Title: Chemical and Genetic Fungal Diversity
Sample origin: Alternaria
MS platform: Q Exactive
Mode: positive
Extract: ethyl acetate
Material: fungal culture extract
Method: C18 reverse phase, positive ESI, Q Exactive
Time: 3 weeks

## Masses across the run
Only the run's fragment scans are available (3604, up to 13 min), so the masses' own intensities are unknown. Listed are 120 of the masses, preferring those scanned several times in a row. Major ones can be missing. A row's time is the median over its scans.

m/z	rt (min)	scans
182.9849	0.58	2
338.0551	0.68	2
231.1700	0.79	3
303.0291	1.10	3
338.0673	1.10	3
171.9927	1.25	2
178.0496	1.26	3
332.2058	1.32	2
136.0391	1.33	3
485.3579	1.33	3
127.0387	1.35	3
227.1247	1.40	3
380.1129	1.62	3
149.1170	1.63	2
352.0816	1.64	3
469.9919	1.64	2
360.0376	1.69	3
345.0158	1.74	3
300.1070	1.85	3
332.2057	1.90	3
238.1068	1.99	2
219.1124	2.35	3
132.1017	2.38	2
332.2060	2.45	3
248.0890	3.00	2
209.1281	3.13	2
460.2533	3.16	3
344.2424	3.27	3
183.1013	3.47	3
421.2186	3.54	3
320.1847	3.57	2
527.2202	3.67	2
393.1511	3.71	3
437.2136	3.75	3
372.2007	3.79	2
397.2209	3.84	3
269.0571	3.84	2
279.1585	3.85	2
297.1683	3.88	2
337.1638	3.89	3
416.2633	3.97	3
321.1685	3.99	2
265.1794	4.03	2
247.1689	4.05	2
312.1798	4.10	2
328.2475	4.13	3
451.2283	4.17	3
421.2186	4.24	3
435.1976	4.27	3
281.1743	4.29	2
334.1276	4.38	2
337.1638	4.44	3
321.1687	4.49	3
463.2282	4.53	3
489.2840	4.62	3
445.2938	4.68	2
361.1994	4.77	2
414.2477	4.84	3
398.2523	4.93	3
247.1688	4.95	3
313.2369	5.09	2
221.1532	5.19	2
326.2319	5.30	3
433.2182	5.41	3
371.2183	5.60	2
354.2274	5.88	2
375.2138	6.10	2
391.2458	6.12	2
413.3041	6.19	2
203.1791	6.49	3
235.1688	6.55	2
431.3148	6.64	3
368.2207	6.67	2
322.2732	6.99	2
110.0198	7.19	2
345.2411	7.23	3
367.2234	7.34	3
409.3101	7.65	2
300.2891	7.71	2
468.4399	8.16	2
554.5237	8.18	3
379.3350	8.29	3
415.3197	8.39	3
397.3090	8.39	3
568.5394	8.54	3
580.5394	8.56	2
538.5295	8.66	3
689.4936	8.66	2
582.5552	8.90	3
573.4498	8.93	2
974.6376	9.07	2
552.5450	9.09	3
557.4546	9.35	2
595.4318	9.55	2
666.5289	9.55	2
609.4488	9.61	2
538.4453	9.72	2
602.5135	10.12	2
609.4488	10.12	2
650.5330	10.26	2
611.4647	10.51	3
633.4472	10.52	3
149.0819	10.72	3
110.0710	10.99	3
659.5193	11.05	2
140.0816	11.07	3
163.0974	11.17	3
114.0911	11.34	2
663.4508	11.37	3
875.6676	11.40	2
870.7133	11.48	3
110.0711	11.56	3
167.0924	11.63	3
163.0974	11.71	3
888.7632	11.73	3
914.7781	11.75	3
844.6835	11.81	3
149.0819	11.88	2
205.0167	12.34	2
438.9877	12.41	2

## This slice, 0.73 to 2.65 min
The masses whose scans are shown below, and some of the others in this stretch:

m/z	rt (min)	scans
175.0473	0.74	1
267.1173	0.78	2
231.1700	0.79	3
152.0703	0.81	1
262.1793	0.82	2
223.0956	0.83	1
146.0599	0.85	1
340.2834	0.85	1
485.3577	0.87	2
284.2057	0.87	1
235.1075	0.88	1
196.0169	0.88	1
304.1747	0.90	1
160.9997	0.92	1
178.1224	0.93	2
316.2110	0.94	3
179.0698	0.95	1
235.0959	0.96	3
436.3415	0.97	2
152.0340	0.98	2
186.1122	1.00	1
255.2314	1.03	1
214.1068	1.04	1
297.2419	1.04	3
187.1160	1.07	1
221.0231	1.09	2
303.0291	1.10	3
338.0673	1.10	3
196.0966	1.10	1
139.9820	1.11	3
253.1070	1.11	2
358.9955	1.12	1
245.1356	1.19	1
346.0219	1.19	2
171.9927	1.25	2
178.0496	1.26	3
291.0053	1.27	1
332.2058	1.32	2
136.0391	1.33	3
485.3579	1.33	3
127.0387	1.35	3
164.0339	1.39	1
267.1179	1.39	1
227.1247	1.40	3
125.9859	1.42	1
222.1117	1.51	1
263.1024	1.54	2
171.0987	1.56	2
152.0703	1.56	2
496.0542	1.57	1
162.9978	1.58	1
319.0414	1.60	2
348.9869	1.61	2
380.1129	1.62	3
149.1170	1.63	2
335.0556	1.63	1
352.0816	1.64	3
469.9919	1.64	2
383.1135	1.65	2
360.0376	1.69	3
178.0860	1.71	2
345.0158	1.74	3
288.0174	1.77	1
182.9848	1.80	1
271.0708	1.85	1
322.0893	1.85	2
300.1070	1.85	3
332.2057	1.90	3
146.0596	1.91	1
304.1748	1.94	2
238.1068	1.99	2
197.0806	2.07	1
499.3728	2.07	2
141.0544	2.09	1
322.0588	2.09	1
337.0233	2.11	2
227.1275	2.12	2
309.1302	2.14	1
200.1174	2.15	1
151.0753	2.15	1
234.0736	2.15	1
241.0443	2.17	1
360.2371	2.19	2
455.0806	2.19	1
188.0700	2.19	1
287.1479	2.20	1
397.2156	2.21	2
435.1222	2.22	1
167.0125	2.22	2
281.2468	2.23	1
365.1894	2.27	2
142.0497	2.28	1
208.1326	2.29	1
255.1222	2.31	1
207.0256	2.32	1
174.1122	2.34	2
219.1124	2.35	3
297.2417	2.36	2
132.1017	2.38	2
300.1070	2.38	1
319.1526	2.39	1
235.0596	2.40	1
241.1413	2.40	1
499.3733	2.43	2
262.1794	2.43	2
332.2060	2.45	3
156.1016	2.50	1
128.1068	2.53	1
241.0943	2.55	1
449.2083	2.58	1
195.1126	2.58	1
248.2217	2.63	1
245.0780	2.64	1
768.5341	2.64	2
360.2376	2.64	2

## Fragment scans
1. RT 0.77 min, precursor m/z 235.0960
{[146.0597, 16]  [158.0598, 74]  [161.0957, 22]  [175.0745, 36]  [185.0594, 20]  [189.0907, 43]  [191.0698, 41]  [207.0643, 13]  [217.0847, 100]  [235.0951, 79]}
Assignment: Likely formula C13H14O4 ([M+H]+, ion C13H15O4+). Confidence 0.96.
Annotated peaks: m/z 161.0957 C11H13O+ (loss of C2H2O3); m/z 175.0745 C11H11O2+ (loss of C2H4O2); m/z 185.0594 C12H9O2+; m/z 189.0907 C12H13O2+ (loss of CH2O2); m/z 191.0698 C11H11O3+ (loss of C2H4O); m/z 207.0643 C11H11O4+ (loss of C2H4); m/z 217.0847 C13H13O3+ (loss of H2O); m/z 235.0951 C13H15O4+ (precursor)

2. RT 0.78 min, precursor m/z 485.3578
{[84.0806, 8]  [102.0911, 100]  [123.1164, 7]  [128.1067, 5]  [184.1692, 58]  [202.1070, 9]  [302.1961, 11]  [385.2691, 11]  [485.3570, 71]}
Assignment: Likely formula C26H48N2O6 ([M+H]+, ion C26H49N2O6+). Confidence 0.98. Class: Piperidines.
Structure candidates for C26H48N2O6 [M+H]+, most likely first: CC1(C)CC(OC(=O)CCC(=O)OC2CC(C)(C)N(CCO)C(C)(C)C2)CC(C)(C)N1CCO 0.49; CCON1C(C)(C)CC(OC(=O)CCC(=O)OC2CC(C)(C)N(OCC)C(C)(C)C2)CC1(C)C 0.05; other 0.46
Annotated peaks: m/z 84.0806 C5H10N+; m/z 102.0911 C5H12NO+; m/z 123.1164 C9H15+; m/z 128.1067 C7H14NO+; m/z 184.1692 C11H22NO+; m/z 202.1070 C9H16NO4+; m/z 302.1961 C15H28NO5+ (loss of C11H21NO); m/z 385.2691 C20H37N2O5+ (loss of C6H12O); m/z 485.3570 C26H49N2O6+ (precursor)

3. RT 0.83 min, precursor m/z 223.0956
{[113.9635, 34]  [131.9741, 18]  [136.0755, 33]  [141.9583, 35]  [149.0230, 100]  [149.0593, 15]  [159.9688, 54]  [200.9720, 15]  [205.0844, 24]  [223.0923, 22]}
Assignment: Likely formula C12H14O4 ([M+H]+, ion C12H15O4+).

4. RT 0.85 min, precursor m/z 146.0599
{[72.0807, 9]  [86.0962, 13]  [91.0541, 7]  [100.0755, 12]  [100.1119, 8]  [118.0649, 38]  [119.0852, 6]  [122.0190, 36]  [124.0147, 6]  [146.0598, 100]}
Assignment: Best ion formula, uncertain: C9H8NO+. Possibly formed in the source.

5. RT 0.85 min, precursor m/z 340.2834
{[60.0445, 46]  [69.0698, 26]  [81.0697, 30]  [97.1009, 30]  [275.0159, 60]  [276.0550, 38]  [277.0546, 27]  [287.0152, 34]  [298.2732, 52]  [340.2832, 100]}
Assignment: Likely formula C20H37NO3 ([M+H]+, ion C20H38NO3+). Confidence 0.77.
Annotated peaks: m/z 60.0445 C2H6NO+; m/z 69.0698 C5H9+; m/z 81.0697 C6H9+; m/z 97.1009 C7H13+; m/z 298.2732 C18H36NO2+ (loss of C2H2O); m/z 340.2832 C20H38NO3+ (precursor)

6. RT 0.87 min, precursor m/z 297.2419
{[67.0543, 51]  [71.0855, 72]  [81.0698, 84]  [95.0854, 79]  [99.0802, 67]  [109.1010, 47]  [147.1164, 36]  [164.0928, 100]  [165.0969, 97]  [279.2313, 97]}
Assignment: Composition C18H33O3+; not identified further. Confidence 1.00.
Annotated peaks: m/z 67.0543 C5H7+; m/z 71.0855 C5H11+; m/z 81.0698 C6H9+; m/z 95.0854 C7H11+; m/z 99.0802 C6H11O+ (loss of C12H22O2); m/z 109.1010 C8H13+ (loss of C10H20O3); m/z 279.2313 C18H31O2+ (loss of H2O)

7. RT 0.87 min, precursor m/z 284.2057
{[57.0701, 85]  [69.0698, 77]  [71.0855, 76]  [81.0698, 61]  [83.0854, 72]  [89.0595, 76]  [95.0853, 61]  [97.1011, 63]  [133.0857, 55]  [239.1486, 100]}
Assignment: Likely formula C12H26O6 ([M+NH4]+, ion C12H30NO6+). Confidence 0.85.
Structure candidates for C12H26O6 [M+NH4]+, most likely first: 3,6,9,12,15-Pentaoxaheptadecan-1-ol, CCOCCOCCOCCOCCOCCO 0.10; other 0.90
Annotated peaks: m/z 57.0701 C4H9+; m/z 69.0698 C5H9+; m/z 71.0855 C5H11+; m/z 81.0698 C6H9+; m/z 83.0854 C6H11+; m/z 89.0595 C4H9O2+; m/z 95.0853 C7H11+; m/z 97.1011 C7H13+; m/z 239.1486 C10H23O6+ (loss of C2H7N)

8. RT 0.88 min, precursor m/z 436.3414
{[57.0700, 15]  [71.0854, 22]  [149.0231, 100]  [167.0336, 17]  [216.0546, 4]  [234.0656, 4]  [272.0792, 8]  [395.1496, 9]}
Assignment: Composition C26H46NO4+; not identified further. A better scan would help confirm this. Confidence 0.92.
Structure candidates for C26H42O4 [M+NH4]+, most likely first: Dinonyl phthalate, CCCCCCCCCOC(=O)c1ccccc1C(=O)OCCCCCCCCC 0.11; Octyl decyl phthalate, CCCCCCCCCCOC(=O)c1ccccc1C(=O)OCCCCCCCC 0.04; 2-octadecoxycarbonylbenzoic acid, CCCCCCCCCCCCCCCCCCOC(=O)c1ccccc1C(=O)O 0.03; other 0.82
Annotated peaks: m/z 57.0700 C4H9+; m/z 71.0854 C5H11+; m/z 149.0231 C8H5O3+; m/z 167.0336 C8H7O4+

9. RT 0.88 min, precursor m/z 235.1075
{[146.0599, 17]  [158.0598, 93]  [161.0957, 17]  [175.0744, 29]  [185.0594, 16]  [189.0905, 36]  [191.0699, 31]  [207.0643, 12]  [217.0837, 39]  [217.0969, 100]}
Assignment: Likely formula C12H14N2O3 ([M+H]+, ion C12H15N2O3+). Confidence 0.75.
Structure candidates for C12H14N2O3 [M+H]+, most likely first: Bacilsubteramide A, CC(=O)NCCC1(O)C(=O)Nc2ccccc21 0.44; other 0.56
Annotated peaks: m/z 146.0599 C9H8NO+ (loss of C3H7NO2); m/z 158.0598 C10H8NO+ (loss of C2H7NO2); m/z 161.0957 C11H13O+ (loss of CH2N2O2); m/z 175.0744 C11H11O2+ (loss of CH4N2O); m/z 191.0699 C11H11O3+ (loss of CH4N2); m/z 217.0969 C12H13N2O2+ (loss of H2O)

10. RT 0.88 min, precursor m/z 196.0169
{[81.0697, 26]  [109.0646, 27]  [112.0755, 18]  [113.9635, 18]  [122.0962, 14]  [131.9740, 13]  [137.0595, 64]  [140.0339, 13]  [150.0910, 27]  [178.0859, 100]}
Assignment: Formula: undetermined. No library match.

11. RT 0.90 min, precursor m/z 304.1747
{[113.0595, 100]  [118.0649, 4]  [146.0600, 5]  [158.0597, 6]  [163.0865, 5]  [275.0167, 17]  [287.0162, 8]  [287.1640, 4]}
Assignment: Likely C=C(C)C(=O)OCCOCCOCCOC(=O)C(=C)C (C14H22O6, [M+NH4]+). Confidence 0.71. Class: Carboxylic acids and derivatives.
Structure candidates for C14H22O6 [M+NH4]+, most likely first: C=C(C)C(=O)OCCOCCOCCOC(=O)C(=C)C 0.71; other 0.29
Annotated peaks: m/z 113.0595 C6H9O2+ (piece *CCOC(=O)C(=C)C); m/z 158.0597 C10H8NO+

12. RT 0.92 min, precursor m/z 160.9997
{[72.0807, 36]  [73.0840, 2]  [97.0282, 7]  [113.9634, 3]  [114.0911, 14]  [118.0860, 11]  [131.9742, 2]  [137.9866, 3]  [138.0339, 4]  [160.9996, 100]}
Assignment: Best ion formula, uncertain: C7H6KO2+. This ion alone may not settle the call.

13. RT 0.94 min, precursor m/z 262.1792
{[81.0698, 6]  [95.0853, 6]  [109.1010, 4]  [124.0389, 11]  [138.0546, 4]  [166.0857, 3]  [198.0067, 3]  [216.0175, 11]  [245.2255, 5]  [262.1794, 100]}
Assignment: Likely formula C16H23NO2 ([M+H]+, ion C16H24NO2+). A better scan would help confirm this. Confidence 0.84.
Structure candidates for C16H23NO2 [M+H]+, most likely first: deoxy-PF1140, CC1CC(C)C2c3c(ccnc3O)OC(C)C2(C)C1 0.07; C=CC1(C)CC(C)CC(C)C1c1c(O)cc[nH]c1=O 0.06; CCC1CC(CC)C2C3CC(c4c(O)[nH]c(O)c43)C12 0.03; other 0.84
Annotated peaks: m/z 81.0698 C6H9+ (loss of C10H15NO2); m/z 95.0853 C7H11+ (loss of C9H13NO2); m/z 109.1010 C8H13+ (loss of C8H11NO2); m/z 124.0389 C6H6NO2+ (loss of C10H18); m/z 138.0546 C7H8NO2+ (loss of C9H16); m/z 166.0857 C9H12NO2+ (loss of C7H12); m/z 262.1794 C16H24NO2+ (precursor)

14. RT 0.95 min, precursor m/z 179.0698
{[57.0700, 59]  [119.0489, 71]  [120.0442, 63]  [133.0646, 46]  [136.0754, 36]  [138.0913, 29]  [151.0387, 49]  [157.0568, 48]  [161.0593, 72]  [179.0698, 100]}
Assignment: Likely formula C10H10O3 ([M+H]+, ion C10H11O3+). Confidence 0.86.
Annotated peaks: m/z 119.0489 C8H7O+ (loss of C2H4O2); m/z 133.0646 C9H9O+ (loss of CH2O2); m/z 151.0387 C8H7O3+ (loss of C2H4); m/z 161.0593 C10H9O2+ (loss of H2O); m/z 179.0698 C10H11O3+ (precursor)

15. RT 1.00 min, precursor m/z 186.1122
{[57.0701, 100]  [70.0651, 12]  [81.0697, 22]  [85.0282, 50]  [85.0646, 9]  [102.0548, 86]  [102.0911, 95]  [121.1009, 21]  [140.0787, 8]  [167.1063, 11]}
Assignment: Likely formula C9H15NO3 ([M+H]+, ion C9H16NO3+). Confidence 0.83.
Structure candidates for C9H15NO3 [M+H]+, most likely first: CC(=O)CC(=O)NC(=O)CC(C)C (in silico) 0.07; 2-methyl-N-(3-oxobutanoyl)butanamide, CCC(C)C(=O)NC(=O)CC(C)=O 0.06; N-(3-oxobutanoyl)pentanamide, CCCCC(=O)NC(=O)CC(C)=O 0.04; other 0.83
Annotated peaks: m/z 57.0701 C4H9+ (loss of C5H7NO3); m/z 70.0651 C4H8N+ (loss of C5H8O3); m/z 81.0697 C6H9+ (loss of C3H7NO3); m/z 85.0282 C4H5O2+ (loss of C5H11NO); m/z 85.0646 C5H9O+ (loss of C4H7NO2); m/z 102.0548 C4H8NO2+ (loss of C5H8O); m/z 102.0911 C5H12NO+ (loss of C4H4O2)

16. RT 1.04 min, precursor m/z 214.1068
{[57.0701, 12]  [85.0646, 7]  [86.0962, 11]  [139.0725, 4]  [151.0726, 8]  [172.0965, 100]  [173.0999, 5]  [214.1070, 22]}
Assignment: Likely formula C10H15NO4 ([M+H]+, ion C10H16NO4+). Confidence 0.78.
Annotated peaks: m/z 57.0701 C4H9+ (loss of C6H7NO4); m/z 85.0646 C5H9O+ (loss of C5H7NO3); m/z 86.0962 C5H12N+ (loss of C5H4O4); m/z 172.0965 C8H14NO3+ (loss of C2H2O); m/z 214.1070 C10H16NO4+ (precursor)

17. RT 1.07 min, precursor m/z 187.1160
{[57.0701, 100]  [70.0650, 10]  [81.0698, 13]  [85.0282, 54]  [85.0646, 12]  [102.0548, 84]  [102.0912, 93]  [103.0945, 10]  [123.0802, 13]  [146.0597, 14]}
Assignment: Best ion formula, uncertain: C9H16NO3+. What was isolated is the M+1 isotope of that ion. Confidence 0.88.

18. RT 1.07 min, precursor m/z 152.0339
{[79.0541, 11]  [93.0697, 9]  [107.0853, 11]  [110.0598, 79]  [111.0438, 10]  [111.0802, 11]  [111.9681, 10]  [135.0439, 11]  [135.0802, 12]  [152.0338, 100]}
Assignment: Formula: undetermined. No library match.

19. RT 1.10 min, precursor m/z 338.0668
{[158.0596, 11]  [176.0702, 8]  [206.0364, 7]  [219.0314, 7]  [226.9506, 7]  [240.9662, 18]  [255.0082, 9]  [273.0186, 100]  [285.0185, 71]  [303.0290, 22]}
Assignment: Likely formula C12H14Cl2N2O4 ([M+NH4]+, ion C12H18Cl2N3O4+). Confidence 0.86. Class: Benzene and substituted derivatives.
Structure candidates for C12H14Cl2N2O4 [M+NH4]+, most likely first: NC(=O)c1ccc(C(O)C(CO)NC(=O)C(Cl)Cl)cc1 0.18; O=CNc1ccc(C(O)C(CO)NC(=O)C(Cl)Cl)cc1 (in silico) 0.12; other 0.70
Annotated peaks: m/z 158.0596 C10H8NO+; m/z 176.0702 C10H10NO2+; m/z 206.0364 C11H9ClNO+; m/z 219.0314 C11H8ClN2O+; m/z 255.0082 C11H9Cl2N2O+; m/z 273.0186 C11H11Cl2N2O2+; m/z 285.0185 C12H11Cl2N2O2+ (loss of 2 H2O + NH3); m/z 303.0290 C12H13Cl2N2O3+ (loss of H2O + NH3)

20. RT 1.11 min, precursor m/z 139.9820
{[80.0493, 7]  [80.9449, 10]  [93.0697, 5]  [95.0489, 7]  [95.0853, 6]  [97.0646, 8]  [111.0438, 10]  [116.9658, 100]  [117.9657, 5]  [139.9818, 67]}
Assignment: Formula: undetermined. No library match.

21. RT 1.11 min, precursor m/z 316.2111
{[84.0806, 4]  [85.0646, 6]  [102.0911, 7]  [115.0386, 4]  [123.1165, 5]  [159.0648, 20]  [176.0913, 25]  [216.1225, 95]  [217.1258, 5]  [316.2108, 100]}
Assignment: [M+H]+ of C16H29NO5; best candidate, uncertain: COC(=O)CCC(=O)OCCN1C(C)(C)CC(O)CC1(C)C. Confidence 0.66.
Structure candidates for C16H29NO5 [M+H]+, most likely first: COC(=O)CCC(=O)OCCN1C(C)(C)CC(O)CC1(C)C 0.66; C=C(CC(=O)OC)OOCCN1C(C)(C)CC(O)CC1(C)C 0.06; COC(=O)CCC(=O)OCCN1C(C)(C)CCC(O)C1(C)C 0.03; other 0.25
Annotated peaks: m/z 84.0806 C5H10N+; m/z 85.0646 C5H9O+; m/z 102.0911 C5H12NO+; m/z 115.0386 C5H7O3+; m/z 123.1165 C9H15+ (loss of C7H15NO5); m/z 159.0648 C7H11O4+ (loss of C9H19NO); m/z 176.0913 C7H14NO4+ (loss of C9H16O); m/z 216.1225 C10H18NO4+ (loss of C6H12O); m/z 316.2108 C16H30NO5+ (precursor)

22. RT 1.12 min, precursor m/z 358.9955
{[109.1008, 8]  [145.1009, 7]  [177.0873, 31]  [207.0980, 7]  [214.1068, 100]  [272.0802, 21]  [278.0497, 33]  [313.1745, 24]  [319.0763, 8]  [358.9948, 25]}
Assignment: Elutes with scan 19, and together they fit one molecule, C12H14Cl2N2O4, as [M+NH4]+ there and [M+K]+ here. The ion is then C12H14Cl2KN2O4+.

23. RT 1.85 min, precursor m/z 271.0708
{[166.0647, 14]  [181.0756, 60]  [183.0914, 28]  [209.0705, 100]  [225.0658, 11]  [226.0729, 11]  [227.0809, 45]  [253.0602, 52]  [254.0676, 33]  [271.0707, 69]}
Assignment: Likely formula C14H10N2O4 ([M+H]+, ion C14H11N2O4+). Confidence 0.89.
Structure candidates for C14H10N2O4 [M+H]+, most likely first: 5,10-dihydrophenazine-2,7-dicarboxylic acid, O=C(O)c1ccc2c(c1)Nc1ccc(C(=O)O)cc1N2 0.18; 5,5a-dihydrophenazine-1,6-dicarboxylic acid, O=C(O)C1=CC=CC2=Nc3c(cccc3C(=O)O)NC12 0.12; 10H-phenazine-1,5-dicarboxylic acid, O=C(O)c1cccc2c1Nc1ccccc1N2C(=O)O 0.06; 1,10-phenanthroline-1,10-dicarboxylic acid, O=C(O)N1C=CC=c2ccc3c(c21)N(C(=O)O)C=CC=3 0.03; other 0.61
Annotated peaks: m/z 166.0647 C12H8N+ (loss of C2H3NO4); m/z 181.0756 C12H9N2+ (loss of C2H2O4); m/z 183.0914 C12H11N2+ (loss of C2O4); m/z 209.0705 C13H9N2O+ (loss of CH2O3); m/z 225.0658 C13H9N2O2+ (loss of CH2O2); m/z 226.0729 C13H10N2O2+•; m/z 227.0809 C13H11N2O2+ (loss of CO2); m/z 253.0602 C14H9N2O3+ (loss of H2O); m/z 254.0676 C14H10N2O3+•; m/z 271.0707 C14H11N2O4+ (precursor)

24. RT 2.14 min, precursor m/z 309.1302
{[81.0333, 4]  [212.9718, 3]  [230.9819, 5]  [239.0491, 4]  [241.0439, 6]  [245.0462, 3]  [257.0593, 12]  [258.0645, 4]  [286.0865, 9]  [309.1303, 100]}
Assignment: Composition C14H22NaO6+; not identified further. A better scan would help confirm this.

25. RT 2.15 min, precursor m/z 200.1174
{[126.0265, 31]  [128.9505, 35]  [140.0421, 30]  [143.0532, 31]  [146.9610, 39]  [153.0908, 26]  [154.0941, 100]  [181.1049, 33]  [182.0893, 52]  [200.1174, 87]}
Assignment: Formula: undetermined. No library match.

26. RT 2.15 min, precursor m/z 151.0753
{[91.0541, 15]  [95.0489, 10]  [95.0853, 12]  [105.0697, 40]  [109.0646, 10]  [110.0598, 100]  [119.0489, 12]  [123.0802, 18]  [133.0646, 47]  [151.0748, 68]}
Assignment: Composition C9H11O2+; not identified further. Confidence 0.94.
Annotated peaks: m/z 91.0541 C7H7+ (loss of C2H4O2); m/z 95.0489 C6H7O+ (loss of C3H4O); m/z 95.0853 C7H11+ (loss of C2O2); m/z 105.0697 C8H9+ (loss of CH2O2); m/z 109.0646 C7H9O+ (loss of C2H2O); m/z 119.0489 C8H7O+ (loss of CH4O); m/z 123.0802 C8H11O+ (loss of CO); m/z 133.0646 C9H9O+ (loss of H2O); m/z 151.0748 C9H11O2+ (precursor)

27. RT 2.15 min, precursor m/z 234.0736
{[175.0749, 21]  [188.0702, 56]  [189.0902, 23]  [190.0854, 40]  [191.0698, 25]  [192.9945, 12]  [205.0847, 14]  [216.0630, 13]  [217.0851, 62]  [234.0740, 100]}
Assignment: Best ion formula, uncertain: C10H13NNaO4+. This ion alone may not settle the call.

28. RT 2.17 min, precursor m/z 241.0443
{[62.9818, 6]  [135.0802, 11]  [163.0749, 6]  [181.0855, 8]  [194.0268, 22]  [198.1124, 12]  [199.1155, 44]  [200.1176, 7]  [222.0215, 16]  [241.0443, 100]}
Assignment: Formula: undetermined. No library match.

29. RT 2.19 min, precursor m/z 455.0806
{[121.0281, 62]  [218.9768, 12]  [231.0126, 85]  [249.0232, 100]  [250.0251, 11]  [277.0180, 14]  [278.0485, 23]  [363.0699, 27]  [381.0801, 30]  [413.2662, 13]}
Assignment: Mass differences fit C2H2O3 to 381.0801. Ranked ion formulas (unconfirmed): C13H20N4O12P+ 0.09. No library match.

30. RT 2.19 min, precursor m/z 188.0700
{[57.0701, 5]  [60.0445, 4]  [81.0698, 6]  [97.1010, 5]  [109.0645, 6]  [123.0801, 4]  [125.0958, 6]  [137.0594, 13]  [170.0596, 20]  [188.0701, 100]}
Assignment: Composition C11H10NO2+; not identified further.

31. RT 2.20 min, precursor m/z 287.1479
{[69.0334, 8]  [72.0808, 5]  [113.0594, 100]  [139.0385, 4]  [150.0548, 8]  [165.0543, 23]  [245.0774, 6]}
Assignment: [M+H]+ of C14H22O6; best candidate, uncertain: C=C(C)C(=O)OCCOCCOCCOC(=O)C(=C)C. Confidence 0.67. Class: Carboxylic acids and derivatives.
Structure candidates for C14H22O6 [M+H]+, most likely first: C=C(C)C(=O)OCCOCCOCCOC(=O)C(=C)C 0.67; other 0.33
Annotated peaks: m/z 69.0334 C4H5O+; m/z 113.0594 C6H9O2+ (loss of C8H14O4); m/z 139.0385 C7H7O3+ (loss of C7H16O3)

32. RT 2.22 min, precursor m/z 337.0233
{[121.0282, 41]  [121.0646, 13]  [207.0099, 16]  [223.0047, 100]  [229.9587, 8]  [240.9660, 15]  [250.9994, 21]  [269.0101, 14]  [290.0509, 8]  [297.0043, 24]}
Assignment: Reads as calcium adduct ion (CaC10H16NO7Cl+). Confidence 0.55.

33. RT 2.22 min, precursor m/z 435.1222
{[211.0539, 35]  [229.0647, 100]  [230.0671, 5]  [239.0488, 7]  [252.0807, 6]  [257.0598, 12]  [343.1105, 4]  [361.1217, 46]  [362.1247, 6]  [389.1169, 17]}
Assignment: Mass differences fit CH2O2 to 389.1169, C2H2O3 to 361.1217. Formula: undetermined. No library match.

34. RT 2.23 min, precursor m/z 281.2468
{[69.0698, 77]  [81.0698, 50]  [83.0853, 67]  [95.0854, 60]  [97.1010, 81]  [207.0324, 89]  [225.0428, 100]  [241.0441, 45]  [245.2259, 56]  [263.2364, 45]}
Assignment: Composition C18H33O2+; not identified further. Confidence 1.00.
Annotated peaks: m/z 69.0698 C5H9+; m/z 81.0698 C6H9+; m/z 83.0853 C6H11+ (loss of C12H22O2); m/z 95.0854 C7H11+ (loss of C11H22O2); m/z 97.1010 C7H13+ (loss of C11H20O2); m/z 245.2259 C18H29+ (loss of 2 H2O); m/z 263.2364 C18H31O+ (loss of H2O)

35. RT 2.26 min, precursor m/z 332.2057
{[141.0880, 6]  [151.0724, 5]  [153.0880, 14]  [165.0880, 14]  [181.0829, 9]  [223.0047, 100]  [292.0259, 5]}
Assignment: Best ion formula, uncertain: C16H30NO6+. A better scan would help confirm this. Much of the strong signal is not assigned to this ion.

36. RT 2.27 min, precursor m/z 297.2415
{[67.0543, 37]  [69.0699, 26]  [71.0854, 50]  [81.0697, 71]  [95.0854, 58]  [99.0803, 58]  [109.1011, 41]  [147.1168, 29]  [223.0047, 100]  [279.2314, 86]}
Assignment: Composition C18H33O3+; not identified further. Confidence 1.00.
Annotated peaks: m/z 67.0543 C5H7+; m/z 69.0699 C5H9+; m/z 71.0854 C5H11+; m/z 81.0697 C6H9+; m/z 95.0854 C7H11+; m/z 99.0803 C6H11O+ (loss of C12H22O2); m/z 109.1011 C8H13+ (loss of C10H20O3); m/z 279.2314 C18H31O2+ (loss of H2O)

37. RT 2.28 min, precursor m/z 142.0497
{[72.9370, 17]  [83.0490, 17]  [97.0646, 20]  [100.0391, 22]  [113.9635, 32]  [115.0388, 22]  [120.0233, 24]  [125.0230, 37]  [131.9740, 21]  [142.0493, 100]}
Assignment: Composition C6H8NO3+; not identified further. A better scan would help confirm this.

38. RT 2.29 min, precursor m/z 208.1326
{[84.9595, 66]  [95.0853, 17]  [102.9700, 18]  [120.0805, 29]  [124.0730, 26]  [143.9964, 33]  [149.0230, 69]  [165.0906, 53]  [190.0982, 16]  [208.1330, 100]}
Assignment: Best ion formula, uncertain: C12H18NO2+. A better scan would help confirm this.

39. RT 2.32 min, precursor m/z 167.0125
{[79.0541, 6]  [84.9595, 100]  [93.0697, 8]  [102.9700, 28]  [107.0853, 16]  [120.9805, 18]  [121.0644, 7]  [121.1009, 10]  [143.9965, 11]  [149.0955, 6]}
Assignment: Likely inorganic or metal-containing ion. Confidence 0.80.

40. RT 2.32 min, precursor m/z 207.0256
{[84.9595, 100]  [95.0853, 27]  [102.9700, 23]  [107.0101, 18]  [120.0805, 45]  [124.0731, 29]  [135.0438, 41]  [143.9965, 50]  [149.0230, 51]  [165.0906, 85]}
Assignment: Formula: undetermined. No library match.

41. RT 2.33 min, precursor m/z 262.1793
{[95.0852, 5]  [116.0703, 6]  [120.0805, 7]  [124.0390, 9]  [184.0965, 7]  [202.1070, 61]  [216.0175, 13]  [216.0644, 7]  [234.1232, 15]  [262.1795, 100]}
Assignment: Composition C16H24NO2+; not identified further. A better scan would help confirm this.

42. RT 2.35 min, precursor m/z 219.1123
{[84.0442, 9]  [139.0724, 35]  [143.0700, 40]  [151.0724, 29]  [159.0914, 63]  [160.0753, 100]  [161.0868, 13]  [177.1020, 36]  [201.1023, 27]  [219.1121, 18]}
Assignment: Likely formula C12H14N2O2 ([M+H]+, ion C12H15N2O2+). Confidence 0.81. Class: Indoles and derivatives.
Annotated peaks: m/z 84.0442 C4H6NO+ (loss of C8H9NO); m/z 159.0914 C10H11N2+ (loss of C2H4O2); m/z 160.0753 C10H10NO+ (loss of C2H5NO); m/z 177.1020 C10H13N2O+ (loss of C2H2O); m/z 201.1023 C12H13N2O+ (loss of H2O); m/z 219.1121 C12H15N2O2+ (precursor)

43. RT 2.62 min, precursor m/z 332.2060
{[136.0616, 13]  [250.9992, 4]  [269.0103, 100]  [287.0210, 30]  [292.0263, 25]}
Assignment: Best ion formula, uncertain: C16H30NO6+. A better scan would help confirm this. Much of the strong signal is not assigned to this ion.

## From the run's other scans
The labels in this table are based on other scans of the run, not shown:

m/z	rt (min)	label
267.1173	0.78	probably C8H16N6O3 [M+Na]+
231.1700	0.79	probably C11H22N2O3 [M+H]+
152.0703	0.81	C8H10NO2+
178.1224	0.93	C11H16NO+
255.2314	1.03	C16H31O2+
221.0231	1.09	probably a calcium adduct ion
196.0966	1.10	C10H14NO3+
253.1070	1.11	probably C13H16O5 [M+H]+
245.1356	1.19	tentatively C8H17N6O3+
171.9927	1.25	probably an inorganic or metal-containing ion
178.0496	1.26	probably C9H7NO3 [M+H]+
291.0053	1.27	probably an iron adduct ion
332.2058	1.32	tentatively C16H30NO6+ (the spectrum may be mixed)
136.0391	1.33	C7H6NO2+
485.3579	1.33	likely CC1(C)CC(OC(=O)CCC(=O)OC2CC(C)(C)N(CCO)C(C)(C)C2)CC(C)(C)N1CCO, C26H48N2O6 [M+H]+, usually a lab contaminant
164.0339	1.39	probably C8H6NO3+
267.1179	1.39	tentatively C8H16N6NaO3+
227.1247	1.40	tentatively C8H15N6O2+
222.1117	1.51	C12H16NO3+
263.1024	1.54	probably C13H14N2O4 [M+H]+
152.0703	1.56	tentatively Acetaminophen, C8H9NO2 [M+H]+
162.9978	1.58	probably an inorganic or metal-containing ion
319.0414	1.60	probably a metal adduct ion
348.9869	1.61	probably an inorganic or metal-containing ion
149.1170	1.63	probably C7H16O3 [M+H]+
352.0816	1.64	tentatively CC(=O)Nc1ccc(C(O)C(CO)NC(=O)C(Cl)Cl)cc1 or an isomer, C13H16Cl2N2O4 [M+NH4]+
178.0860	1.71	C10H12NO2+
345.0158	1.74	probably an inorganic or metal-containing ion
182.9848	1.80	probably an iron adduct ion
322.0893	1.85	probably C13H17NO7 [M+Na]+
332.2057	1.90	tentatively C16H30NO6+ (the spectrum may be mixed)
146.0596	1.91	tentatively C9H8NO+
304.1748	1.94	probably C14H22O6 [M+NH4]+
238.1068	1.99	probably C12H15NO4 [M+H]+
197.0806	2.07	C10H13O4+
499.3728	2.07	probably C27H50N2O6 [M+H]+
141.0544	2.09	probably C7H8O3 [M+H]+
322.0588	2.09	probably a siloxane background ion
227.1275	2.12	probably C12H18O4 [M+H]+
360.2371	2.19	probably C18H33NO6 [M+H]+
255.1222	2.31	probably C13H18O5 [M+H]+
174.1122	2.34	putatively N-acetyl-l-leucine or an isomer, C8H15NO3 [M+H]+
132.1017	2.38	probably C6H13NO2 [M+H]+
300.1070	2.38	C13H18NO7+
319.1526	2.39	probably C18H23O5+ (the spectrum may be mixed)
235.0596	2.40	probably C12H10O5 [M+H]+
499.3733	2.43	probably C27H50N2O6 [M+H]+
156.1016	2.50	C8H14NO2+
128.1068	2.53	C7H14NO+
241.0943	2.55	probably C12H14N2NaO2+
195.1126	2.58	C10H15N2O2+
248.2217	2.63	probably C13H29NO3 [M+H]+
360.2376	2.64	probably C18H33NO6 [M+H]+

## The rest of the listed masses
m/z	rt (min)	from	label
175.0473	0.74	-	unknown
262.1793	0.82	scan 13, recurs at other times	probably C16H23NO2 [M+H]+ (perhaps background, or a peak's tail)
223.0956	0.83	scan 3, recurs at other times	probably C12H14O4 [M+H]+ (perhaps background, or a peak's tail)
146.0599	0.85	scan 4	tentatively C9H8NO+
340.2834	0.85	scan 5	probably C20H37NO3 [M+H]+
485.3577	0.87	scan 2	probably C26H48N2O6 [M+H]+
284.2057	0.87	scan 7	probably C12H26O6 [M+NH4]+
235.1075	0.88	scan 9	probably C12H14N2O3 [M+H]+
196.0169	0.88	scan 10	unknown
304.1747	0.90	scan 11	likely C=C(C)C(=O)OCCOCCOCCOC(=O)C(=C)C, C14H22O6 [M+NH4]+, usually a lab contaminant
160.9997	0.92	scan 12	tentatively C7H6KO2+
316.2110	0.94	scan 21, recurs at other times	tentatively COC(=O)CCC(=O)OCCN1C(C)(C)CC(O)CC1(C)C, C16H29NO5 [M+H]+, usually a lab contaminant (perhaps background, or a peak's tail)
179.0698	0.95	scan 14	probably C10H10O3 [M+H]+
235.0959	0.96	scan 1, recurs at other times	probably C13H14O4 [M+H]+ (perhaps background, or a peak's tail)
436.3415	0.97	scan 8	probably C26H46NO4+
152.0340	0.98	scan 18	unknown
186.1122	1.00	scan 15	probably C9H15NO3 [M+H]+
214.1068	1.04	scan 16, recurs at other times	probably C10H15NO4 [M+H]+ (perhaps background, or a peak's tail)
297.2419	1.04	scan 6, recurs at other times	C18H33O3+ (perhaps background, or a peak's tail)
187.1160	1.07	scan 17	perhaps an isotope peak of C9H16NO3+
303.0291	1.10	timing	probably [M+H-H2O]+ of the molecule that gives 338.0673 (C12H14Cl2N2O4)
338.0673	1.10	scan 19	probably C12H14Cl2N2O4 [M+NH4]+
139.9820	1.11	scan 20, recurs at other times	unknown (perhaps background, or a peak's tail)
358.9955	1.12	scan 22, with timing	probably [M+K]+ of the molecule that gives 338.0673 (C12H14Cl2N2O4)
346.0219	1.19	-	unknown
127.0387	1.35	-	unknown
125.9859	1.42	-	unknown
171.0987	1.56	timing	probably [M+Na]+ of the molecule that gives 149.1170 (C7H16O3)
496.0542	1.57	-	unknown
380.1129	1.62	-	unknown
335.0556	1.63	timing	probably [M+H]+ of the molecule that gives 352.0816 (tentatively CC(=O)Nc1ccc(C(O)C(CO)NC(=O)C(Cl)Cl)cc1 or an isomer)
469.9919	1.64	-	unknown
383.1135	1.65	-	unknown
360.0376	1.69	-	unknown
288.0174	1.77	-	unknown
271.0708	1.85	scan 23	probably C14H10N2O4 [M+H]+
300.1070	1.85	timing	probably [M+H]+ of the molecule that gives 322.0893 (C13H17NO7)
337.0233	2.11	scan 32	probably a calcium adduct ion
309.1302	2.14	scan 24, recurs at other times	probably C14H22NaO6+ (perhaps background, or a peak's tail)
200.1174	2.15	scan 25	unknown
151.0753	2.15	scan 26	C9H11O2+
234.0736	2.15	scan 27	tentatively C10H13NNaO4+
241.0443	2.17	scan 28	unknown
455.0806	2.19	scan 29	unknown
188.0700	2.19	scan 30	probably C11H10NO2+
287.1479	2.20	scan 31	tentatively C=C(C)C(=O)OCCOCCOCCOC(=O)C(=C)C, C14H22O6 [M+H]+, usually a lab contaminant
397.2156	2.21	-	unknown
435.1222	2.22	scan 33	unknown
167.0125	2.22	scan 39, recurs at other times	probably an inorganic or metal-containing ion (perhaps background, or a peak's tail)
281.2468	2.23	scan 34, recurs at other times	C18H33O2+ (perhaps background, or a peak's tail)
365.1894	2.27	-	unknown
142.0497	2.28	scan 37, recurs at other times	probably C6H8NO3+ (perhaps background, or a peak's tail)
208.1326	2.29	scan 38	tentatively C12H18NO2+
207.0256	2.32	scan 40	unknown
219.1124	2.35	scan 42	probably C12H14N2O2 [M+H]+
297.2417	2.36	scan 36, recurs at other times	C18H33O3+ (perhaps background, or a peak's tail)
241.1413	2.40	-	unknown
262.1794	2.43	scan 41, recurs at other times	probably C16H24NO2+ (perhaps background, or a peak's tail)
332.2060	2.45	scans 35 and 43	tentatively C16H30NO6+ (the spectrum may be mixed)
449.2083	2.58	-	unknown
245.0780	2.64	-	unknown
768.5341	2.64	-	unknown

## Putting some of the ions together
- At 1.10 min, 3 masses probably come from one molecule, C12H14Cl2N2O4: 338.0673 [M+NH4]+, 358.9955 [M+K]+ and 303.0291 [M+H-H2O]+.
- At 1.63 min, 2 masses probably come from one molecule, C7H16O3: 149.1170 [M+H]+ and 171.0987 [M+Na]+.
- At 1.64 min, 2 masses probably come from one molecule, tentatively CC(=O)Nc1ccc(C(O)C(CO)NC(=O)C(Cl)Cl)cc1 or an isomer (C13H16Cl2N2O4): 352.0816 [M+NH4]+ and 335.0556 [M+H]+.
- At 1.85 min, 2 masses probably come from one molecule, C13H17NO7: 322.0893 [M+Na]+ and 300.1070 [M+H]+.